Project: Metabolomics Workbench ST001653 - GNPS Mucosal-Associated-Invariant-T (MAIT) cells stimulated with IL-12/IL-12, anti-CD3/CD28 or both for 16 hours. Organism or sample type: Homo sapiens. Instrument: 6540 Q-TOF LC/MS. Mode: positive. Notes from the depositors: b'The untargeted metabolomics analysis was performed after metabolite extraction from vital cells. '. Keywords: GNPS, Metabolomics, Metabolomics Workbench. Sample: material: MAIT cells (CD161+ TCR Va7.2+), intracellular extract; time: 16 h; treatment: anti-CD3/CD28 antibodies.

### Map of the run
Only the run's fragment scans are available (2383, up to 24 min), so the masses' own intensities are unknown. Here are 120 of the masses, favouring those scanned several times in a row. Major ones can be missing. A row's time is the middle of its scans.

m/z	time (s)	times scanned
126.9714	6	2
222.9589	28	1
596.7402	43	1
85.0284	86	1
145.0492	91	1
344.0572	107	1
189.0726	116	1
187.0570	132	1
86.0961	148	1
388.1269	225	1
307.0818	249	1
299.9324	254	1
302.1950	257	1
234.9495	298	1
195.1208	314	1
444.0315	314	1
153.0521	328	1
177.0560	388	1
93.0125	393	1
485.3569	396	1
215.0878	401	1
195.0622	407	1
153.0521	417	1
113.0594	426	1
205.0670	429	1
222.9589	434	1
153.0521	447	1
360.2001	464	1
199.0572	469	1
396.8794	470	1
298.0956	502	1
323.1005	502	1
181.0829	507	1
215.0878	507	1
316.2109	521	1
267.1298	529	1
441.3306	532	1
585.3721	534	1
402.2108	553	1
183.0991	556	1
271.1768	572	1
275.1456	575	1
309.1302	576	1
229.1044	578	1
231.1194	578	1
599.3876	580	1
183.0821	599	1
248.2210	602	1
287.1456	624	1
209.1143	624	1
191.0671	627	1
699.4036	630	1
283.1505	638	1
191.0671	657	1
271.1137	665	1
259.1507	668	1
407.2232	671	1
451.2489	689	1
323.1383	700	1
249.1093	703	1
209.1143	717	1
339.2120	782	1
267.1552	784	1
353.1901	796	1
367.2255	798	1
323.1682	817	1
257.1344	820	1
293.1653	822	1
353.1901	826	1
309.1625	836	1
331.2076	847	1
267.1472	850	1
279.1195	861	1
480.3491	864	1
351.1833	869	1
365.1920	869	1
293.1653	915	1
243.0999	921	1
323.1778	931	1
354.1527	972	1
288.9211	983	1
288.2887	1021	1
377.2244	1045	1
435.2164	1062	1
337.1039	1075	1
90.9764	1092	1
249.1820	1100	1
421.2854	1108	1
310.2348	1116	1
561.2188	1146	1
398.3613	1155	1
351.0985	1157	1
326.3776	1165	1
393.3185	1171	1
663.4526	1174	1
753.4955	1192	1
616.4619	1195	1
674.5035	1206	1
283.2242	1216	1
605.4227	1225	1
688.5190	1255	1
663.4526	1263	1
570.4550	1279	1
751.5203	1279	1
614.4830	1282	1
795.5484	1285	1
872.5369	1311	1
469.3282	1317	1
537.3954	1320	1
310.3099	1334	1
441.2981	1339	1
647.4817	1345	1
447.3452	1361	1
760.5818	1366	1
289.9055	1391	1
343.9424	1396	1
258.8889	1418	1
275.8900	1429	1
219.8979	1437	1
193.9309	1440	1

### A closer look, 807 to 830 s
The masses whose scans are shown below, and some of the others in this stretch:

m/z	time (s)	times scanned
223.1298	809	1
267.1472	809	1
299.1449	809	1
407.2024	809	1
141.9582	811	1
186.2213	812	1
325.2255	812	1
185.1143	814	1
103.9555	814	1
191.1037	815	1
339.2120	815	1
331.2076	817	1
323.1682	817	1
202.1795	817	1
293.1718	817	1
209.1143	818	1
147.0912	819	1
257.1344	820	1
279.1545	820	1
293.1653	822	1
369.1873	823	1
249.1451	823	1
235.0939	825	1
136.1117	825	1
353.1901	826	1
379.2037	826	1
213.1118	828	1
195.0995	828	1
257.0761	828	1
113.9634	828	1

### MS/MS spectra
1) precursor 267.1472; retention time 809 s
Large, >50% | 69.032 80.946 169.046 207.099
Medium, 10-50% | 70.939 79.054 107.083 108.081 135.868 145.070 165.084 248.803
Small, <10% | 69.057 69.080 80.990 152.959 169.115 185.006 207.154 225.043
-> No annotation.

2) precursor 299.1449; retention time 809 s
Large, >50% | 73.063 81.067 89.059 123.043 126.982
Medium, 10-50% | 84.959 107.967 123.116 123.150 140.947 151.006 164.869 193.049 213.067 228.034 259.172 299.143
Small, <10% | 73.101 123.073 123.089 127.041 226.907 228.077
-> No confident match or formula.

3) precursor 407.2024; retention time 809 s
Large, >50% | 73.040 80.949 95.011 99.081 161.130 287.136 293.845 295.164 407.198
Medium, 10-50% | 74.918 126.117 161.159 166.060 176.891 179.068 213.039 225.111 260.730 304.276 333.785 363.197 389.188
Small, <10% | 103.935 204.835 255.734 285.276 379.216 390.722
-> Unassigned.

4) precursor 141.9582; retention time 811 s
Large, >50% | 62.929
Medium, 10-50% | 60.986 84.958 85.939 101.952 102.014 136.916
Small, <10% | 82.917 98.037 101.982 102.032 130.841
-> Reads as inorganic or metal-containing ion.

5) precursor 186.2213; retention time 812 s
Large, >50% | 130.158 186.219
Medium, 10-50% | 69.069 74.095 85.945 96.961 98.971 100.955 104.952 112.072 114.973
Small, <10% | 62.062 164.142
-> Candidate ion formulas, none certain: C12H28N+, score 0.63. If right, neutral C12H27N, [M+H]+. Assuming C12H28N+: assigned ions: 130.158 C8H20N+, 74.095 C4H12N+, 69.069 C5H9+. Losses from the precursor: C4H8 to 130.158.

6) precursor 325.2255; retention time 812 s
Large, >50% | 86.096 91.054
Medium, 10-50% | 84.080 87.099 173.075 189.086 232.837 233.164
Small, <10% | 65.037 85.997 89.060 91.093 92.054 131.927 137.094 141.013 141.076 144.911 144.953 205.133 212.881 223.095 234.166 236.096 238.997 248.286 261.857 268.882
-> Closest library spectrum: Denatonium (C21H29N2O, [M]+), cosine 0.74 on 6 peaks; too weak to name it. Candidate ion formulas, none certain: C21H29N2O+, score 0.11.

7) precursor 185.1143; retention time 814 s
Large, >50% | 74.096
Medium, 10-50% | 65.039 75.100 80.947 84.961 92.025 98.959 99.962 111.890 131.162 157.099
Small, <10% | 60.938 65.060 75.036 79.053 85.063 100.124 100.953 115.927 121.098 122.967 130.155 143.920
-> Unknown.

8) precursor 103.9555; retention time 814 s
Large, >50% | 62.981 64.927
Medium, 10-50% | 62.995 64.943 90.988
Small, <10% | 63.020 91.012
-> Reads as inorganic or metal-containing ion.

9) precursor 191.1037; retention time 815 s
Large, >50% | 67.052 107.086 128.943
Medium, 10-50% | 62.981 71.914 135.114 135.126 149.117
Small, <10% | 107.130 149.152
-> Ion C10H16NaO2+, likely [M+Na]+ of C10H16O2; structure open.
Peaks:
  107.086 C8H11+ loss of C2H5NaO2

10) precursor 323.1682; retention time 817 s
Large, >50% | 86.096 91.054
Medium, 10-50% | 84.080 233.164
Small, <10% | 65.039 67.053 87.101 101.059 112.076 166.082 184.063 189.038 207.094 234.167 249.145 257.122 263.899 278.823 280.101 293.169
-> Not annotated.

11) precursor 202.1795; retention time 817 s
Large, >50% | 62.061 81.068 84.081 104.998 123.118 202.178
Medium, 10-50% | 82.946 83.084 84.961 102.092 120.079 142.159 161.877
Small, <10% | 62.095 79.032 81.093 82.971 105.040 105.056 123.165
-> Ion C11H24NO2+, likely [M+H]+ of C11H23NO2; structure open.

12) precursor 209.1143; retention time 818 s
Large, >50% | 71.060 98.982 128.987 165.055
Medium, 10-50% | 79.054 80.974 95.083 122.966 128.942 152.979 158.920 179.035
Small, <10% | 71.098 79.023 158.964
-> Ion formula probably C10H18NaO3+. This ion alone may not settle the call. Some main peaks are unassigned, so the spectrum may be mixed.

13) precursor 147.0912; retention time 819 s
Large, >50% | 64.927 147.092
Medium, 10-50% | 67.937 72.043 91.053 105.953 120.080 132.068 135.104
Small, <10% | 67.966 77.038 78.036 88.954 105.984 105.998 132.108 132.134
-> Ion formula probably C9H11N2+. A better scan would help confirm this. Some main peaks are unassigned, so the spectrum may be mixed.

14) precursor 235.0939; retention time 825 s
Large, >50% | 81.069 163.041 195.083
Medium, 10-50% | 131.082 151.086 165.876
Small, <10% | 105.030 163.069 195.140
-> Ion formula C11H16NaO4+; adduct and structure open. This ion alone may not settle the call. Some main peaks are unassigned, so the spectrum may be mixed.

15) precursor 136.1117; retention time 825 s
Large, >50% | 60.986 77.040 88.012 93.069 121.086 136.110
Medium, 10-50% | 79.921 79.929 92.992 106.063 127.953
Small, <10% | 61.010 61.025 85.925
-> Ion formula C9H14N+; adduct and structure open. Some main peaks are unassigned, so the spectrum may be mixed.

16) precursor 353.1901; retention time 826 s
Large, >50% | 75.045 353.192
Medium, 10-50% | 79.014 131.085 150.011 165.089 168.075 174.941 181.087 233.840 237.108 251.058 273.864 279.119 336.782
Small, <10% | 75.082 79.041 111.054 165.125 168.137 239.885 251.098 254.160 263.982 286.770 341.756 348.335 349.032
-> Unknown.

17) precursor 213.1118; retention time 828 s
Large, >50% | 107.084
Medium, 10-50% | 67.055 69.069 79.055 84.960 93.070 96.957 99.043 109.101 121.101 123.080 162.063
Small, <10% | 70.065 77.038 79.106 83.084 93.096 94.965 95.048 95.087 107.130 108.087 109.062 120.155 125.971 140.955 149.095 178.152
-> Ion formula C11H17O4+; adduct and structure open.
Peaks:
  149.095 C10H13O+ loss of CH2O2 + H2O
  123.080 C8H11O+ loss of C3H6O3
  121.101 C9H13+ loss of C2H4O4
  109.101 C8H13+ loss of C3H4O4
  107.084 C8H11+ loss of C3H6O4
  99.043 C5H7O2+ loss of C6H10O2
  95.048 C6H7O+ loss of C5H10O3
  93.070 C7H9+ loss of C4H8O4
  79.055 C6H7+ loss of C5H10O4
  77.038 C6H5+ loss of C5H12O4
  69.069 C5H9+ loss of C6H8O4
  67.055 C5H7+ loss of C6H10O4

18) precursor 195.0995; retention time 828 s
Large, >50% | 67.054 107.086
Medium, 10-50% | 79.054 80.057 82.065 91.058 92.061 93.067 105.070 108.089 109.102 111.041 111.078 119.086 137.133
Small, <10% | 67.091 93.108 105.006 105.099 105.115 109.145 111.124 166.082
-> No confident match or formula.

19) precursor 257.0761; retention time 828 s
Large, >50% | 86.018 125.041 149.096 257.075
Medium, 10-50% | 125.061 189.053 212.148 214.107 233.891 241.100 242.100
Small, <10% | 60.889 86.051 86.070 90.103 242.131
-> No confident match or formula.

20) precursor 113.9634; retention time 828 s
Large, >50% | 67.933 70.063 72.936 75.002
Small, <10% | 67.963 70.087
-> Reads as inorganic or metal-containing ion. A better scan would help confirm this.

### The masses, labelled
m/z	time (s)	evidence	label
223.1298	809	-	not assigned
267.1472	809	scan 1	not assigned
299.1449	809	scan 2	not assigned
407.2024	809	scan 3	not assigned
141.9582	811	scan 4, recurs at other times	probably an inorganic or metal-containing ion (perhaps background, or a peak's tail)
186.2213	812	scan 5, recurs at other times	not assigned (perhaps background, or a peak's tail)
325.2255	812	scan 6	not assigned
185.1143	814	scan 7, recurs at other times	not assigned (perhaps background, or a peak's tail)
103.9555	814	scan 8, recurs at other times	probably an inorganic or metal-containing ion (perhaps background, or a peak's tail)
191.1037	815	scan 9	probably C10H16O2 [M+Na]+
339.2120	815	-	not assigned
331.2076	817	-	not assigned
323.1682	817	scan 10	not assigned
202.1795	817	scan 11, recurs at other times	probably C11H23NO2 [M+H]+ (perhaps background, or a peak's tail)
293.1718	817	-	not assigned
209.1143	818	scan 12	tentatively C10H18NaO3+ (the spectrum may be mixed)
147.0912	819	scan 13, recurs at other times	tentatively C9H11N2+ (the spectrum may be mixed) (perhaps background, or a peak's tail)
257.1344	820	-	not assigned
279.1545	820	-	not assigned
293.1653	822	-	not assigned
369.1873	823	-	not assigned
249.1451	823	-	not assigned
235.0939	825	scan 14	probably C11H16NaO4+ (the spectrum may be mixed)
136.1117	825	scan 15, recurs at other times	probably C9H14N+ (the spectrum may be mixed) (perhaps background, or a peak's tail)
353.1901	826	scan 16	not assigned
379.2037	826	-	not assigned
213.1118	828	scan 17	C11H17O4+
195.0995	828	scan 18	not assigned
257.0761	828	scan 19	not assigned
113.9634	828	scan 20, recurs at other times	probably an inorganic or metal-containing ion (perhaps background, or a peak's tail)